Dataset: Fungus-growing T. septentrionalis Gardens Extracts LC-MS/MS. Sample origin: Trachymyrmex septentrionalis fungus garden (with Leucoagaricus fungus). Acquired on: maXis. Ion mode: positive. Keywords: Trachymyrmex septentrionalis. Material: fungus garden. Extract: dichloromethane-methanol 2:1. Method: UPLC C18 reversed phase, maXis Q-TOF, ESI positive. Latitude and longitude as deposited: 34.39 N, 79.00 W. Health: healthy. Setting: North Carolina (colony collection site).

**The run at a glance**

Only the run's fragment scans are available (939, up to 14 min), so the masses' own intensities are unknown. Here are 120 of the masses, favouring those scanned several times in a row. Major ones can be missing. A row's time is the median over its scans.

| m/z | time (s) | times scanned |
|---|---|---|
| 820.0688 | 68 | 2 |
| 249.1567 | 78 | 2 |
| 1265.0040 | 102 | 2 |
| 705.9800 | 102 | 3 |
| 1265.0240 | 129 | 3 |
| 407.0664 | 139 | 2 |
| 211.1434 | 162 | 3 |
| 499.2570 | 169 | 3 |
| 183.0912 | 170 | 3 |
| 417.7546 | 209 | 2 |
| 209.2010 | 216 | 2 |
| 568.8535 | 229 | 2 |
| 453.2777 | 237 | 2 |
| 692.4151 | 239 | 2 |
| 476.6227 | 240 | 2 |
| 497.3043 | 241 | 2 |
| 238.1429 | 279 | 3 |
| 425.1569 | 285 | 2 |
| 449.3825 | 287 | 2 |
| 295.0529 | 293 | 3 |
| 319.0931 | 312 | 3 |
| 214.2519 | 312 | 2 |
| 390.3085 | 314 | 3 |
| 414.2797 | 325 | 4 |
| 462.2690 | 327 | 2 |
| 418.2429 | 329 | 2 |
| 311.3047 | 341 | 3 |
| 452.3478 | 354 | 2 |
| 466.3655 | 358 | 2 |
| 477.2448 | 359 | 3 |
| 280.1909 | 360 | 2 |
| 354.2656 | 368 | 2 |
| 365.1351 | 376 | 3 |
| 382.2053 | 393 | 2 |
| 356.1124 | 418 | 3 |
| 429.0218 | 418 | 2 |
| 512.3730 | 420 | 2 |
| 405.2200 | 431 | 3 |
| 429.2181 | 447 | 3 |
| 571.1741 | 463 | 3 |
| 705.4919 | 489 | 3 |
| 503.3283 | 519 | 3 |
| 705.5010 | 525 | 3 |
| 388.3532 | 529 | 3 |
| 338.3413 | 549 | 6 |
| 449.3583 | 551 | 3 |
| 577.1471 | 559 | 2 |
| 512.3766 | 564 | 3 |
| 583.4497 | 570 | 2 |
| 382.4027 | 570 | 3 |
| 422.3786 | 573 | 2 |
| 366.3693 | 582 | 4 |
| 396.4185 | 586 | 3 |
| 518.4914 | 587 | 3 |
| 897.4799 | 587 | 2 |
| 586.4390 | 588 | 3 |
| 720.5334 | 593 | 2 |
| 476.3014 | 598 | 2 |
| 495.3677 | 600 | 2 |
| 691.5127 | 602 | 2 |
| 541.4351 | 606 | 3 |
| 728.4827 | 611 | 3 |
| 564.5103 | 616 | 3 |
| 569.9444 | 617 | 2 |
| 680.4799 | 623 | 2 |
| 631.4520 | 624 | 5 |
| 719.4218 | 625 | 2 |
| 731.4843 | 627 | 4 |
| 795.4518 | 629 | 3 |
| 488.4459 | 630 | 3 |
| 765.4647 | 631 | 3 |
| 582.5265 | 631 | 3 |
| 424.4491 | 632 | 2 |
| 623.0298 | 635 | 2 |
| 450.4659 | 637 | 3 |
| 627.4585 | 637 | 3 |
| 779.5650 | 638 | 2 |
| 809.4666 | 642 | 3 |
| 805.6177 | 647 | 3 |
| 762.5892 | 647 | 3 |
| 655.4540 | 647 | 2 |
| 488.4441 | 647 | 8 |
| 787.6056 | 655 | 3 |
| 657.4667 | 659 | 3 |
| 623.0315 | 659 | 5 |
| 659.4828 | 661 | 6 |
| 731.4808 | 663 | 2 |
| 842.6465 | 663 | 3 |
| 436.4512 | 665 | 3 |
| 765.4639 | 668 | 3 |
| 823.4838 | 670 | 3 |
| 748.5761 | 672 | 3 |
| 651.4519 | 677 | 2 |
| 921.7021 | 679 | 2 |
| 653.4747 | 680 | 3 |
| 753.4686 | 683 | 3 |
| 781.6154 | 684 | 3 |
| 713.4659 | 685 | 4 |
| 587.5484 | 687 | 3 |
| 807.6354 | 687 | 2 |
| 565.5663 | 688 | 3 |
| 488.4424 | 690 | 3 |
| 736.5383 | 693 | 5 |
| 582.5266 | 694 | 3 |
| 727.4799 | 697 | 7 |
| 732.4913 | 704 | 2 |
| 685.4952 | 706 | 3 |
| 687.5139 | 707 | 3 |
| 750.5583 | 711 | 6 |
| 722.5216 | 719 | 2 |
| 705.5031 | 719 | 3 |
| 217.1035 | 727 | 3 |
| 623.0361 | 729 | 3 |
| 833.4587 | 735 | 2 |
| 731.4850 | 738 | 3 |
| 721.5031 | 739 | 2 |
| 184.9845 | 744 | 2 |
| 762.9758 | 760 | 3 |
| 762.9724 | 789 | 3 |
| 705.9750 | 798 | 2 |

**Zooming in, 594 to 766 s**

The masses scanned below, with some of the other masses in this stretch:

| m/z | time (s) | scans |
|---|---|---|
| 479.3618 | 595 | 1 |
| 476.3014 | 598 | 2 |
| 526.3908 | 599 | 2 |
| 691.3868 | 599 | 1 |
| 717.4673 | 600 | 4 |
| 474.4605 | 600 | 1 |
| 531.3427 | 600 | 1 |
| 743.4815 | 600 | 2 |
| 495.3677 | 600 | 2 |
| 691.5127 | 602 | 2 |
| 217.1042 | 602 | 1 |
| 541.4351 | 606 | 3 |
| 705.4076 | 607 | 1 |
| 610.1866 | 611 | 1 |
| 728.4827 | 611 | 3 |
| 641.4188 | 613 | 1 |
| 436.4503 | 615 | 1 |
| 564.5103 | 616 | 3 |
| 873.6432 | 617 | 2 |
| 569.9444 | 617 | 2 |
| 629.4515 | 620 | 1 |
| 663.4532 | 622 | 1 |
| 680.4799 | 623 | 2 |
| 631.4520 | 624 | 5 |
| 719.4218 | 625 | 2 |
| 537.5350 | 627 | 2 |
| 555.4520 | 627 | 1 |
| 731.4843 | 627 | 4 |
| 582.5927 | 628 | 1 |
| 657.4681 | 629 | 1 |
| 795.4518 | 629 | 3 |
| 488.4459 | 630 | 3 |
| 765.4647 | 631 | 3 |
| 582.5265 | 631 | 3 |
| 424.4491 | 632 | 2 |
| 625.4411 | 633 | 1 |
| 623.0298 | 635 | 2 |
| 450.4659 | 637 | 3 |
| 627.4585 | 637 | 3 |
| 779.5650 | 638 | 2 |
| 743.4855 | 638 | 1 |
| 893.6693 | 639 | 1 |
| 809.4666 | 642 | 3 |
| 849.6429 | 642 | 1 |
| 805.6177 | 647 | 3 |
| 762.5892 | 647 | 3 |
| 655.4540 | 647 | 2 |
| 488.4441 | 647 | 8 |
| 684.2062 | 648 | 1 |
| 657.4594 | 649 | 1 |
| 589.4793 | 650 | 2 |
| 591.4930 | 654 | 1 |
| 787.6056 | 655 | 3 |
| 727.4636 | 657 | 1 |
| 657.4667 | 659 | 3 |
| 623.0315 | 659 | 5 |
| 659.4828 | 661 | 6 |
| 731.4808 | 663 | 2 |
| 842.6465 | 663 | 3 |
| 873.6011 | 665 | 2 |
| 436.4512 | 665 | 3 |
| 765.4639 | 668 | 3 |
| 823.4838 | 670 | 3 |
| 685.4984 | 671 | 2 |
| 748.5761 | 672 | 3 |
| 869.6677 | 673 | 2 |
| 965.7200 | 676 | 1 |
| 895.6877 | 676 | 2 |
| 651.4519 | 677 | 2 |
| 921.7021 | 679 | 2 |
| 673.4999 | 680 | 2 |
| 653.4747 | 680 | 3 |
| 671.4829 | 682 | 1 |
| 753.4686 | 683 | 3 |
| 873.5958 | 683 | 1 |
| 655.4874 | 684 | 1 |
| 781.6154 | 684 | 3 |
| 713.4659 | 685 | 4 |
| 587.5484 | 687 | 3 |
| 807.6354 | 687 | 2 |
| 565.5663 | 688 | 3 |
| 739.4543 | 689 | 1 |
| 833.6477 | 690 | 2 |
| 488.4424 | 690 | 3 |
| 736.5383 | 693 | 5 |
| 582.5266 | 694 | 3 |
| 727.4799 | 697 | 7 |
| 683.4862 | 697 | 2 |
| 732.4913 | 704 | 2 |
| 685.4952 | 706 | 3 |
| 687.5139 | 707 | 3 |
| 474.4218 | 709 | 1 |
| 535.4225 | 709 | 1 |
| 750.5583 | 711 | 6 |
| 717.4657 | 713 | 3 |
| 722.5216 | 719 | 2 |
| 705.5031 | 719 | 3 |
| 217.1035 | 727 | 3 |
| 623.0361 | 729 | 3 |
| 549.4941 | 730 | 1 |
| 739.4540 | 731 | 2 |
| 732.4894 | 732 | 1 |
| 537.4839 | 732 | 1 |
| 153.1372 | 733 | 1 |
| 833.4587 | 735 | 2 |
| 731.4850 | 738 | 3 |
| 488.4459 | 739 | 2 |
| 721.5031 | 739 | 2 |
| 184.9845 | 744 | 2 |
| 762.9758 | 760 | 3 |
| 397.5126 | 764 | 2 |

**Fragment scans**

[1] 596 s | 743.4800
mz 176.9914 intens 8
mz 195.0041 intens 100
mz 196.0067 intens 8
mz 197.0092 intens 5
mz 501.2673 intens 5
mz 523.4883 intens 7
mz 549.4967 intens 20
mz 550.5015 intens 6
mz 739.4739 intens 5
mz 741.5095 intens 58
Ion formula probably C38H73NaO10P+.
Fragment ions:
m/z 176.9914 C3H7NaO5P+

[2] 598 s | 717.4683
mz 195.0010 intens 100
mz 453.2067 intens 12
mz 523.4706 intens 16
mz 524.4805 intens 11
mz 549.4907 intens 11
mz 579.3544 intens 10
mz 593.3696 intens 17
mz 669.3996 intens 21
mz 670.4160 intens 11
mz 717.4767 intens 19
Ion formula probably C36H71NaO10P+.
Fragment ions:
m/z 549.4907 C35H65O4+
m/z 717.4767 precursor

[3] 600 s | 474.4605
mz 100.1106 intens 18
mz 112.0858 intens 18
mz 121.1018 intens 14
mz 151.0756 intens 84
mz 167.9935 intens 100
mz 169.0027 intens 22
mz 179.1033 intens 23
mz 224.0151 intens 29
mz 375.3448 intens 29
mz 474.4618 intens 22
Low-mass fragments fit 121.1018 C9H13+.

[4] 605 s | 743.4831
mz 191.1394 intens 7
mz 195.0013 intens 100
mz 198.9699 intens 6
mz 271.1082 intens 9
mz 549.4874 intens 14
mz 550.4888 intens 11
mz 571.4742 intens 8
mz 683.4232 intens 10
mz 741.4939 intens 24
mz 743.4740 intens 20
Composition C38H73NaO10P+; not identified further.

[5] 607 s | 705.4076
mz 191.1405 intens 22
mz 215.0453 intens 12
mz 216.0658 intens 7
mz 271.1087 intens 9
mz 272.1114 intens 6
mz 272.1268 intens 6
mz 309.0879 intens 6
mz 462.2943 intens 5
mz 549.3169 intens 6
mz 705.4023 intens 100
Unknown.

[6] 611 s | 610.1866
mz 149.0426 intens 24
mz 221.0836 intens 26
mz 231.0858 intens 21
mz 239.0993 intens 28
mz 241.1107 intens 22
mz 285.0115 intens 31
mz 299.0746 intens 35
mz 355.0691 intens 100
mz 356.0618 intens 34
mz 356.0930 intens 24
Reads as siloxane background ion. A better scan would help confirm this. Estimated probability 0.93.

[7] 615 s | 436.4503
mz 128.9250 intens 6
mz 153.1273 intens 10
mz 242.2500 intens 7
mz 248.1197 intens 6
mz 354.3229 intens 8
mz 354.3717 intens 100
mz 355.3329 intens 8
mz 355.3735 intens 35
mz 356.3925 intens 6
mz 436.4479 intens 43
Likely formula C29H57NO ([M+H]+, ion C29H58NO+). Estimated probability 0.74.
Fragment ions:
m/z 153.1273 C10H17O+
m/z 242.2500 C15H32NO+ loss of C14H26
m/z 354.3717 C23H48NO+ loss of C6H10
m/z 436.4479 precursor

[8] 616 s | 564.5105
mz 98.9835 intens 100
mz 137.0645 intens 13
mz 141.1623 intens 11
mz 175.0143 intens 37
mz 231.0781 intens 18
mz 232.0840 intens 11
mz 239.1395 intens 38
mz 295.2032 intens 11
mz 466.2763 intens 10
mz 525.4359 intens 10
Ion formula probably C32H71NO4P+. Estimated probability 0.69.
Possible structures for C32H67O4P [M+NH4]+ (probability):
Dihexadecyl hydrogen phosphate, CCCCCCCCCCCCCCCCOP(=O)(O)OCCCCCCCCCCCCCCCC: 0.32
something else: 0.68
Fragment ions:
m/z 98.9835 H4O4P+
m/z 239.1395 C10H24O4P+
m/z 295.2032 C14H32O4P+

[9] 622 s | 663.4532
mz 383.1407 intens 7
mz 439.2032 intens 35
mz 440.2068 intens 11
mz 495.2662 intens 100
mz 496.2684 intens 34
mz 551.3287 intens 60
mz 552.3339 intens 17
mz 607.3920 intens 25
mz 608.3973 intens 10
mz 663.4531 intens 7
Level 2: Tris(2,4-di-tert-butylphenyl)phosphate | C42H63O4P | [M+H]+ | CC(C)(C)c1ccc(OP(=O)(Oc2ccc(C(C)(C)C)cc2C(C)(C)C)Oc2ccc(C(C)(C)C)cc2C(C)(C)C)c(C(C)(C)C)c1. (Organic acids and derivatives / Organic phosphoric acids and derivatives).
Fragment ions:
m/z 383.1407 C22H24O4P+
m/z 439.2032 C26H32O4P+
m/z 495.2662 C30H40O4P+ loss of C12H24
m/z 551.3287 C34H48O4P+ loss of C8H16
m/z 607.3920 C38H56O4P+ loss of C4H8
m/z 663.4531 precursor

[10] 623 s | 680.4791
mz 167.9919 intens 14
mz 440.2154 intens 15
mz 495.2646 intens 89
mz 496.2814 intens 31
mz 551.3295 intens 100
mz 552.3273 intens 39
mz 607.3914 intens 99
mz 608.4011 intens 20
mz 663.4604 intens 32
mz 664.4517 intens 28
Appears at about the same time as scan 9, and the two masses fit one molecule, C42H63O4P, as [M+H]+ there and [M+NH4]+ here. The ion is then C42H67NO4P+.
Fragment ions:
m/z 495.2646 C30H40O4P+ loss of C12H27N
m/z 551.3295 C34H48O4P+ loss of C8H19N
m/z 552.3273 C33H47NO4P+ loss of C9H20
m/z 607.3914 C38H56O4P+ loss of C4H11N
m/z 608.4011 C38H57O4P+•
m/z 664.4517 C41H63NO4P+ loss of CH4

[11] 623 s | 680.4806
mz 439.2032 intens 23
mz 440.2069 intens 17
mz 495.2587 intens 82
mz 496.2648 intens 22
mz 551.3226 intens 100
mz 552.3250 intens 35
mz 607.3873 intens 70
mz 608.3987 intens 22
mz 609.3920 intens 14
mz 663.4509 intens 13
Elutes with scan 9, and together they fit one molecule, C42H63O4P, as [M+H]+ there and [M+NH4]+ here. So this ion is probably C42H67NO4P+.

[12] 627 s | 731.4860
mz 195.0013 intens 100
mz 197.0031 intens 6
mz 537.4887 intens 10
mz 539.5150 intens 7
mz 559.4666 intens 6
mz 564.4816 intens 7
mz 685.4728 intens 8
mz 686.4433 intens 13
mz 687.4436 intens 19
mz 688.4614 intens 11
Ion formula probably C37H73NaO10P+. A better scan would help confirm this.

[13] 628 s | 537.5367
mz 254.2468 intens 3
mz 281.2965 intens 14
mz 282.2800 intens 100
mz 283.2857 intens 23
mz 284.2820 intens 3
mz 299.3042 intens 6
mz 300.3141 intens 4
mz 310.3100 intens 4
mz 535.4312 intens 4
Tentatively N-[2-(hexadecanoylamino)ethyl]hexadecanamide, CCCCCCCCCCCCCCCC(=O)NCCNC(=O)CCCCCCCCCCCCCCC or a related isomer (C34H68N2O2, [M+H]+). Estimated probability 0.68. Class: Fatty Acyls.
Fragment ions:
m/z 281.2965 C18H37N2+
m/z 282.2800 C18H36NO+
m/z 299.3042 C18H39N2O+
m/z 310.3100 C20H40NO+

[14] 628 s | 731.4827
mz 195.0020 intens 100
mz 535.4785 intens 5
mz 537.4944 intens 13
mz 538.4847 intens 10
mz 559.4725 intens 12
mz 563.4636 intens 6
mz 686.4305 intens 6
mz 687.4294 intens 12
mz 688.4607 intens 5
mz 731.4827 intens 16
Ion formula probably C37H73NaO10P+.
Fragment ions:
m/z 195.0020 C3H9NaO6P+
m/z 731.4827 precursor

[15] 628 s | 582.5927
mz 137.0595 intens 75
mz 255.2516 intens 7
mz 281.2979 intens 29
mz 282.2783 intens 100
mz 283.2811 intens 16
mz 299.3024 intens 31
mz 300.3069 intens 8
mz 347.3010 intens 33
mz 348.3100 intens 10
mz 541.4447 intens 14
Tentatively N-[2-(hexadecanoylamino)ethyl]octadecanamide, CCCCCCCCCCCCCCCCCC(=O)NCCNC(=O)CCCCCCCCCCCCCCC or a related isomer (C36H72N2O2, [M+NH4]+). A better scan would help confirm this. Estimated probability 0.52.
Fragment ions:
m/z 137.0595 C8H9O2+
m/z 282.2783 C18H36NO+

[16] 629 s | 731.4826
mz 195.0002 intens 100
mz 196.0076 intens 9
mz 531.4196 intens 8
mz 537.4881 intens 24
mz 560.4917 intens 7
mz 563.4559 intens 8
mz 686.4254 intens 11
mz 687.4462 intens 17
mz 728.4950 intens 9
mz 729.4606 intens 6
Ion formula probably C37H73NaO10P+.

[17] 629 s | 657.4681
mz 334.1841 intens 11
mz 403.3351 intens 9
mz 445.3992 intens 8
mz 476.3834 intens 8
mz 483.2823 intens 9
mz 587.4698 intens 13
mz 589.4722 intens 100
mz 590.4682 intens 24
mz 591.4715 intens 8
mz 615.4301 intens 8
Formula candidates: C35H65N2O9+, score 0.11.

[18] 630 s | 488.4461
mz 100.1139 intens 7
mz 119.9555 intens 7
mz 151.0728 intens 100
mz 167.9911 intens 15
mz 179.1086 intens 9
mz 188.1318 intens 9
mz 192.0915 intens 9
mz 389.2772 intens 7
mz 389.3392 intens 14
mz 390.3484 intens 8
Ion formula probably C32H58NO2+. A better scan would help confirm this. Much of the strong signal is not assigned to this ion.

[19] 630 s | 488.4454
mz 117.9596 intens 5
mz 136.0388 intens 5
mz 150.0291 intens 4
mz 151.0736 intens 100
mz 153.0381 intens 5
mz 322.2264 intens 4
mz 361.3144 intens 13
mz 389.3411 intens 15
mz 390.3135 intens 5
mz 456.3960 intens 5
Ion formula probably C32H58NO2+. A better scan would help confirm this. Much of the strong signal is not assigned to this ion.

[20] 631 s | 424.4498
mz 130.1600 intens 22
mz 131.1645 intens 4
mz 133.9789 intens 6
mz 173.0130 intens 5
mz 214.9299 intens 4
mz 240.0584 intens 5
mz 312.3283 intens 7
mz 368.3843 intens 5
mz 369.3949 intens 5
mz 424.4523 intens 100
Ion formula probably C28H58NO+.

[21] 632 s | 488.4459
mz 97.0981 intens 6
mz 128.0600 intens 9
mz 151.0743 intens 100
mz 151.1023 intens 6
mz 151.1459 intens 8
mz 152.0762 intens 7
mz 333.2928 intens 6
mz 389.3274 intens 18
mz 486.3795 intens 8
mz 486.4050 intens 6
Ion formula probably C32H58NO2+. Estimated probability 0.76.
Possible structures for C32H54O2 [M+NH4]+ (probability):
C=C(C)Cc1c(O)c(C)c(C)c2c1CCC(C)(CCCC(C)CCCC(C)CCCC(C)C)O2: 0.10
C=CC1(CCCC(C)CCCCCCCC(C)C)CCc2c(CC(C)C)c(O)c(C)c(C)c2O1: 0.04
something else: 0.86
Fragment ions:
m/z 151.0743 C9H11O2+
m/z 389.3274 C25H43NO2+•

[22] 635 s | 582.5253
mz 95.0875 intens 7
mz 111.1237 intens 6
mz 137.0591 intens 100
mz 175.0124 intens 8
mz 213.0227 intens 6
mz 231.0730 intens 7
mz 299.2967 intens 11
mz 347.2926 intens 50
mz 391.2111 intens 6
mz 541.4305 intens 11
Formula candidates: C39H68NO2+, score 0.54. Top candidate: [M+H]+ of C39H67NO2. Under C39H68NO2+: assigned product ions: 347.2926 C23H39O2+, 299.2967 C19H39O2+, 137.0591 C8H9O2+.

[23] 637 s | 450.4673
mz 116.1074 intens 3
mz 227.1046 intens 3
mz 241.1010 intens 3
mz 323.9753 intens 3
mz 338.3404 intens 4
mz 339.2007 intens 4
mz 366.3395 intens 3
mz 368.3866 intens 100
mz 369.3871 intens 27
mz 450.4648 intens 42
Likely formula C30H59NO ([M+H]+, ion C30H60NO+). Estimated probability 0.86. Class: Fatty Acyls.
Possible structures for C30H59NO [M+H]+ (probability):
CCCCCCCCCCCCCCCCCCCCCCCC(=O)NC1CCCCC1 (in silico): 0.23
something else: 0.77
Fragment ions:
m/z 368.3866 C24H50NO+ loss of C6H10
m/z 450.4648 precursor

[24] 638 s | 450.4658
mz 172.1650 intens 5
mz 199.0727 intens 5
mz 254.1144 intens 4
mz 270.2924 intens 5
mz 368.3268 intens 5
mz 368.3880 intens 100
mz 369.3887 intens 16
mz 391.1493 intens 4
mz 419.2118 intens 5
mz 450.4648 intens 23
Likely formula C30H59NO ([M+H]+, ion C30H60NO+). Estimated probability 0.82. Class: Fatty Acyls. A better scan would help confirm this.
Possible structures for C30H59NO [M+H]+ (probability):
CCCCCCCCCCCCCCCCCCCCCCCC(=O)NC1CCCCC1 (in silico): 0.20
something else: 0.80
Fragment ions:
m/z 368.3880 C24H50NO+ loss of C6H10
m/z 450.4648 precursor

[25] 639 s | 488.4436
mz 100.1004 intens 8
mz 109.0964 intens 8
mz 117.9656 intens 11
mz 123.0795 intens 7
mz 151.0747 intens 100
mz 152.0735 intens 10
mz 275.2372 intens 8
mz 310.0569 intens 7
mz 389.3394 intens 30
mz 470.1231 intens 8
Ion formula probably C32H58NO2+. A better scan would help confirm this. Estimated probability 0.70.
Fragment ions:
m/z 123.0795 C8H11O+
m/z 151.0747 C9H11O2+
m/z 275.2372 C19H31O+
m/z 389.3394 C26H45O2+ loss of C6H13N

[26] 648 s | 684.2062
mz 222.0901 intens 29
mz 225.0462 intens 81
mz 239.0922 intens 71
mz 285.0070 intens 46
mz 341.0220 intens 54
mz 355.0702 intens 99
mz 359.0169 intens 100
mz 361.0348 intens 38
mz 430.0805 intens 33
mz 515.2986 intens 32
Reads as siloxane background ion. A better scan would help confirm this. Estimated probability 0.93.

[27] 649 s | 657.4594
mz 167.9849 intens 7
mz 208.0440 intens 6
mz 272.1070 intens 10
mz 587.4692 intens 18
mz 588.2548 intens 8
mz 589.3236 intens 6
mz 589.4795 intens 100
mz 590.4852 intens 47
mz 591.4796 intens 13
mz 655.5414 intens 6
Formula candidates: C35H66N2O7P+, score 0.08.

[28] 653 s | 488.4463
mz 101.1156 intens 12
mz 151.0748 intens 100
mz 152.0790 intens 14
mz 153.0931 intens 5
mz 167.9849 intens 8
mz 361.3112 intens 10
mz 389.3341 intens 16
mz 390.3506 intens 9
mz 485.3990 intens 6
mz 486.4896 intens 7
Formula candidates: C32H58NO2+, score 0.18.

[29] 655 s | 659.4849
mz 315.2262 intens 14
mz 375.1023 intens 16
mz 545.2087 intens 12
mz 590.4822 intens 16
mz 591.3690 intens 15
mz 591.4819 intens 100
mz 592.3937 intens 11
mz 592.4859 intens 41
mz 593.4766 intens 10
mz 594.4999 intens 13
Formula candidates: C35H67N2O9+, score 0.09.

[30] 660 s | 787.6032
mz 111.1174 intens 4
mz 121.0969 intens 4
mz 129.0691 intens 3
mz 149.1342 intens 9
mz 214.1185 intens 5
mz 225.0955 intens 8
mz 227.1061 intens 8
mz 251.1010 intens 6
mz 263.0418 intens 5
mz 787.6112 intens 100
Low-mass fragments fit 121.0969 C4H13N2O2+, 111.1174 C8H15+.

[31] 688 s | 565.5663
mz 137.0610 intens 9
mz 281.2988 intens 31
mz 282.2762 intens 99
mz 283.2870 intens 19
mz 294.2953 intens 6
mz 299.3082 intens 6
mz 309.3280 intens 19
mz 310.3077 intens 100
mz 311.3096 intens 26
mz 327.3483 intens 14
Composition C36H73N2O2+; not identified further. A better scan would help confirm this. Much of the strong signal is not assigned to this ion.

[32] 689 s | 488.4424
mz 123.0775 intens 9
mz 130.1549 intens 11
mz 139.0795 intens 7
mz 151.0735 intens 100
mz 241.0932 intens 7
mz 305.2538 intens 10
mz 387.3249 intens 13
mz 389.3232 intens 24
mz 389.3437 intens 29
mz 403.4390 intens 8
Formula candidates: C27H58N3O4+, score 0.09.

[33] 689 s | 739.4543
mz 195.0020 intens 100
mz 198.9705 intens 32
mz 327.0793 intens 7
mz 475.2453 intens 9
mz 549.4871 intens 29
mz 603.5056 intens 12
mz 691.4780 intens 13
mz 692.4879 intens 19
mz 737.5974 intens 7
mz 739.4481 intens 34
Ion formula probably C38H69NaO10P+.
Fragment ions:
m/z 195.0020 C3H9NaO6P+
m/z 739.4481 precursor

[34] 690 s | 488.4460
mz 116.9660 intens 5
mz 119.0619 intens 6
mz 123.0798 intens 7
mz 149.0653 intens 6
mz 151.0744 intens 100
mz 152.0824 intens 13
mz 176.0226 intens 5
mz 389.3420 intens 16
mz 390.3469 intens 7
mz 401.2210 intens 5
Ion formula probably C32H58NO2+. Estimated probability 0.67.
Fragment ions:
m/z 123.0798 C8H11O+
m/z 151.0744 C9H11O2+
m/z 152.0824 C9H12O2+•
m/z 389.3420 C26H45O2+ loss of C6H13N

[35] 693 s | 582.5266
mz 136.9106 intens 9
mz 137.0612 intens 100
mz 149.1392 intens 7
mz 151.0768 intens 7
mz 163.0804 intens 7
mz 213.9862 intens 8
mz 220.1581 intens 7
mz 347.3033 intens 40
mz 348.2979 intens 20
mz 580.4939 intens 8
Low-mass fragments fit 151.0768 C9H11O2+, 149.1392 C5H17N4O+.

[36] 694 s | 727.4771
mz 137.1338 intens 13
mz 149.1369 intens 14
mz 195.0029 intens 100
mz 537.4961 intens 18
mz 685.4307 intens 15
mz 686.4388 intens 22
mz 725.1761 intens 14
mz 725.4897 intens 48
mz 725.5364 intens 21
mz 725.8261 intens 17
Mass differences fit C3H6 to 685.4307. Low-mass fragments fit 137.1338 C10H17+.

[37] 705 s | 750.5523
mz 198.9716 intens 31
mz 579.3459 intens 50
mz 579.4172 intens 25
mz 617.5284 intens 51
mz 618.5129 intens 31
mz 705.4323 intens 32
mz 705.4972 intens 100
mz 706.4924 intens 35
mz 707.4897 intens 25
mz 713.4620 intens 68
Mass differences fit C2H7N to 705.4972, C5H8O4 to 618.5129.

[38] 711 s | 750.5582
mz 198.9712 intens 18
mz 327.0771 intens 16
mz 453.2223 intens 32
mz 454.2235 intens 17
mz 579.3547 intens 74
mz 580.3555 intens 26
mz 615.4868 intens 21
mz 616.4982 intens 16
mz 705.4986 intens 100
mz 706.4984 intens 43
Formula candidates: C40H82NO7P2+, score 0.11. Mass differences fit C2H7N to 705.4986.

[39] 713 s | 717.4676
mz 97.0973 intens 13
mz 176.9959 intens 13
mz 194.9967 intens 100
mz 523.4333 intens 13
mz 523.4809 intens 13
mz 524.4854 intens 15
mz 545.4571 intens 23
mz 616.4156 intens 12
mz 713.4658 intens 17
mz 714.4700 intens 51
Ion formula probably C36H71NaO10P+. Estimated probability 0.58.

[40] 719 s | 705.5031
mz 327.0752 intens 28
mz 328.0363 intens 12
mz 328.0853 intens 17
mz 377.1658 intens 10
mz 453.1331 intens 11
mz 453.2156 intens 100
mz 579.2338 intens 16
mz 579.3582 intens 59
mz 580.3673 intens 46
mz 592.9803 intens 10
Ion formula probably C45H70O4P+. A better scan would help confirm this.

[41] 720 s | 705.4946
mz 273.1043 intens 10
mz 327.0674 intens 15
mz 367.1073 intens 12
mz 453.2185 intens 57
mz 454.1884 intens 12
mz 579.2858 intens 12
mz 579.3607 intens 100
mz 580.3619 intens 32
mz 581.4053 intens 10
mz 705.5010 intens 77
Ion formula probably C45H70O4P+. A better scan would help confirm this. Estimated probability 0.54.
Fragment ions:
m/z 367.1073 C21H20O4P+
m/z 453.2185 C27H34O4P+
m/z 579.3607 C36H52O4P+ loss of C9H18
m/z 705.5010 precursor

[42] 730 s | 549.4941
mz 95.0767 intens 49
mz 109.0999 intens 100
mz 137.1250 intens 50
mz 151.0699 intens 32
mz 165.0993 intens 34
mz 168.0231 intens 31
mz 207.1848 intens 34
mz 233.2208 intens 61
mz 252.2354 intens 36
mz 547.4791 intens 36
Unassigned.

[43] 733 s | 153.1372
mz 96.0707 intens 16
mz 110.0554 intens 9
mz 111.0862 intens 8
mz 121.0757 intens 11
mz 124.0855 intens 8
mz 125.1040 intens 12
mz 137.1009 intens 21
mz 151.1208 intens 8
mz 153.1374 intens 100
Composition C9H17N2+; not identified further. A better scan would help confirm this.

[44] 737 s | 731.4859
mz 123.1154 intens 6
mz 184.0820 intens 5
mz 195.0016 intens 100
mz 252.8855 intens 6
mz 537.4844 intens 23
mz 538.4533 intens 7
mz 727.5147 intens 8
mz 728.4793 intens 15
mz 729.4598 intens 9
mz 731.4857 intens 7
Ion formula probably C37H73NaO10P+. Estimated probability 0.65. Class: Glycerophospholipids.
Fragment ions:
m/z 195.0016 C3H9NaO6P+
m/z 731.4857 precursor

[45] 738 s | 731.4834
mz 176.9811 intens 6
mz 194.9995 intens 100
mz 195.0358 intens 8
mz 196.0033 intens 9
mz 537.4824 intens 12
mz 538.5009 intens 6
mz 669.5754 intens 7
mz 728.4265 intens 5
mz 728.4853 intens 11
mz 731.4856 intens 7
Ion formula probably C37H73NaO10P+.

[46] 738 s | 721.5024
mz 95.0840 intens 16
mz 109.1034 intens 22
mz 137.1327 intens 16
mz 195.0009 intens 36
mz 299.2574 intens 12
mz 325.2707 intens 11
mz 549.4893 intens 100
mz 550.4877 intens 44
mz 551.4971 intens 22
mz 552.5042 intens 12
Likely formula C38H73O10P ([M+H]+, ion C38H74O10P+). Estimated probability 0.88. Class: Glycerophospholipids.
Fragment ions:
m/z 137.1327 C10H17+
m/z 299.2574 C18H35O3+
m/z 549.4893 C35H65O4+ loss of C3H9O6P

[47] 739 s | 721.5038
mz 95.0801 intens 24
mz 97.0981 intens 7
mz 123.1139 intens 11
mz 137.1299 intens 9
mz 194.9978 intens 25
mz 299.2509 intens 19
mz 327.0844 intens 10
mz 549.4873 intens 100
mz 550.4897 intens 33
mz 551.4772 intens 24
Likely formula C38H73O10P ([M+H]+, ion C38H74O10P+). Estimated probability 0.75. Class: Glycerophospholipids.
Fragment ions:
m/z 549.4873 C35H65O4+ loss of C3H9O6P
m/z 551.4772 C31H68O5P+ loss of C7H6O5

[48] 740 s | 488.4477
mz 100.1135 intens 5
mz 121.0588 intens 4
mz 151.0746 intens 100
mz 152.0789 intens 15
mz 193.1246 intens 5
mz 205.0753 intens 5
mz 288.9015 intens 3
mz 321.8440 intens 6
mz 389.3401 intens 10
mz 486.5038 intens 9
Formula candidates: C32H58NO2+, score 0.52. Top candidate: [M+H]+ of C32H57NO2. Under C32H58NO2+: assigned ions: 389.3401 C26H45O2+, 151.0746 C9H11O2+.

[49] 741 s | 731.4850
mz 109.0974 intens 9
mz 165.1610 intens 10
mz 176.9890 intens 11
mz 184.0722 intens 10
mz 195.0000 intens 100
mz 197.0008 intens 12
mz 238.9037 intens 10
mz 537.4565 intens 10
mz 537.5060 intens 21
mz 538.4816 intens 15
Ion formula probably C37H73NaO10P+.

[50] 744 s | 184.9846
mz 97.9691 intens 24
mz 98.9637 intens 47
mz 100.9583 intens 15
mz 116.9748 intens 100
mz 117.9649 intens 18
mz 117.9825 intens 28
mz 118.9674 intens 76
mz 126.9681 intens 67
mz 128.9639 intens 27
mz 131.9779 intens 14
Reads as inorganic or metal-containing ion. Estimated probability 0.80.

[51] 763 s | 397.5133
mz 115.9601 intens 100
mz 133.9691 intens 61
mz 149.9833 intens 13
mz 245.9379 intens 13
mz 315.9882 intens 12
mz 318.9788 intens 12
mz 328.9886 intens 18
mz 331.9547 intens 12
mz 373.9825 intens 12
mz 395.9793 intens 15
Reads as inorganic or metal-containing ion. A better scan would help confirm this. Estimated probability 0.53.

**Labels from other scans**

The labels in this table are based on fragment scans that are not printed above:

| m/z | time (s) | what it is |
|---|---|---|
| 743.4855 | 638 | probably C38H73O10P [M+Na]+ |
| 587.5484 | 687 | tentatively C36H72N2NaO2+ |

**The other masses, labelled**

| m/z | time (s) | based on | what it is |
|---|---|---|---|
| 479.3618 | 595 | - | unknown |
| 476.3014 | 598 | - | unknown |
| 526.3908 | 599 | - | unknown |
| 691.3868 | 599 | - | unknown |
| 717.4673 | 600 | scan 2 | tentatively C36H71NaO10P+ |
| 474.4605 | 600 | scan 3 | unknown |
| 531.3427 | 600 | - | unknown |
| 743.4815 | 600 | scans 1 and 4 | tentatively C38H73NaO10P+ |
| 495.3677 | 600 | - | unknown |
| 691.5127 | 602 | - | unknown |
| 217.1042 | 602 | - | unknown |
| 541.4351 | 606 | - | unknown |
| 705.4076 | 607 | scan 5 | unknown |
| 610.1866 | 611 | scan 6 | probably a siloxane background ion |
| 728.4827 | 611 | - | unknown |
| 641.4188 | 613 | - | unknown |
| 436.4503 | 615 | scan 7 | probably C29H57NO [M+H]+ |
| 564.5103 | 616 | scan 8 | tentatively C32H71NO4P+ |
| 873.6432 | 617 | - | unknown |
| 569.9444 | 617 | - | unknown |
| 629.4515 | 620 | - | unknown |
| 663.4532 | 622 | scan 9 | putatively Tris(2,4-di-tert-butylphenyl)phosphate, C42H63O4P [M+H]+, usually a lab contaminant |
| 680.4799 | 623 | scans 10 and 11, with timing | probably [M+NH4]+ of the molecule that gives 663.4532 (putatively Tris(2,4-di-tert-butylphenyl)phosphate), usually a lab contaminant |
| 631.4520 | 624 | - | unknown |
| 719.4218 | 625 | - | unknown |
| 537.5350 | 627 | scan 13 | tentatively N-[2-(hexadecanoylamino)ethyl]hexadecanamide or an isomer, C34H68N2O2 [M+H]+, usually a lab contaminant |
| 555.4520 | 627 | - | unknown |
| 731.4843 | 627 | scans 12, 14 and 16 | tentatively C37H73NaO10P+ |
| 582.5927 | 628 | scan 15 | tentatively N-[2-(hexadecanoylamino)ethyl]octadecanamide or an isomer, C36H72N2O2 [M+NH4]+, usually a lab contaminant |
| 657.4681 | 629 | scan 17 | unknown |
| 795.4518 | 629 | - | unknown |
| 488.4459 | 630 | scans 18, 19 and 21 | tentatively C32H58NO2+ (the spectrum may be mixed) |
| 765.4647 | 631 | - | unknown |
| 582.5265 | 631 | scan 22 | unknown |
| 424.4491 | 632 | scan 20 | tentatively C28H58NO+ |
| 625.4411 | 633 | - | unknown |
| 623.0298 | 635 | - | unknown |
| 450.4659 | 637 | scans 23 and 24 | probably C30H59NO [M+H]+ |
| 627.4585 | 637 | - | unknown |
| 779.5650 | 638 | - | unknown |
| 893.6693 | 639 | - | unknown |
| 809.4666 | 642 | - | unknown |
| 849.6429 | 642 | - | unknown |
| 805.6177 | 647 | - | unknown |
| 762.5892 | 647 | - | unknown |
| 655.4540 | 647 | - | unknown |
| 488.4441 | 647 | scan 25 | tentatively C32H58NO2+ |
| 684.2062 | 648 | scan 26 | probably a siloxane background ion |
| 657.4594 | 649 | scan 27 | unknown |
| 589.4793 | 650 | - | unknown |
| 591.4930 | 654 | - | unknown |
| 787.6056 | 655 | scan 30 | unknown |
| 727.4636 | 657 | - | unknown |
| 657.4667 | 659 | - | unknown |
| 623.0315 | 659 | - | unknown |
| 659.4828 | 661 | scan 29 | unknown |
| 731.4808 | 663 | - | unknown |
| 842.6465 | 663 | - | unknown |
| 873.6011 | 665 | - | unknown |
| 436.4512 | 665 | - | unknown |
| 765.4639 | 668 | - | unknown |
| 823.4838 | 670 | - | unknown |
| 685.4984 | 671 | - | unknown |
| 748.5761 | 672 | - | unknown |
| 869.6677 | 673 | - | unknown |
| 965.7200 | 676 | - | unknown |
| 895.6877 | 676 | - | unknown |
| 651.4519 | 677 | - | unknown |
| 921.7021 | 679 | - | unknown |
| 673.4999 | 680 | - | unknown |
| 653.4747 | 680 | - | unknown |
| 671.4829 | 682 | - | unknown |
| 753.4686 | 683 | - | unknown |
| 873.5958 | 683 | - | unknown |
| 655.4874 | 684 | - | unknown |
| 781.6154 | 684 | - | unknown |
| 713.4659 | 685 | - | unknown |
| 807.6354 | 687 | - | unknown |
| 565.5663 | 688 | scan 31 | probably C36H73N2O2+ (the spectrum may be mixed) |
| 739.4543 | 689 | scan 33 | tentatively C38H69NaO10P+ |
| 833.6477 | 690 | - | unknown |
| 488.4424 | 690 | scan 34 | tentatively C32H58NO2+ |
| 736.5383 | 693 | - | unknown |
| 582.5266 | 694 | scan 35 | unknown |
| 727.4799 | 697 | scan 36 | unknown |
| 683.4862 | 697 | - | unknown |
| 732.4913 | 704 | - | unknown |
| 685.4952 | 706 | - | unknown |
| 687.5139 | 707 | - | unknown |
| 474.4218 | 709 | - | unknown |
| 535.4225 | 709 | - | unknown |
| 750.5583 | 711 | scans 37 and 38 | unknown |
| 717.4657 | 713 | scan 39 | tentatively C36H71NaO10P+ |
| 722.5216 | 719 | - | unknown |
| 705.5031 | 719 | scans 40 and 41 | tentatively C45H70O4P+ |
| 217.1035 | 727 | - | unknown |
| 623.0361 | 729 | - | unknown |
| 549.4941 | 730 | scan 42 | unknown |
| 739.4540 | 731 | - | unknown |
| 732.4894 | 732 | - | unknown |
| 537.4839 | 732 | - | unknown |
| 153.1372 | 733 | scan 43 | probably C9H17N2+ |
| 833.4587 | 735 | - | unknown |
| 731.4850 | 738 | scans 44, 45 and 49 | tentatively C37H73NaO10P+ |
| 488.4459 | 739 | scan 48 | unknown |
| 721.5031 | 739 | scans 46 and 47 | probably C38H73O10P [M+H]+ |
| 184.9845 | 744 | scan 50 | probably an inorganic or metal-containing ion |
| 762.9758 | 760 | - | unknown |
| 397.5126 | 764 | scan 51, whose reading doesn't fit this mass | unknown |

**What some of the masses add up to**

- At 622 s, 2 masses probably come from one molecule, putatively Tris(2,4-di-tert-butylphenyl)phosphate (C42H63O4P), usually a lab contaminant: 663.4532 [M+H]+ and 680.4799 [M+NH4]+.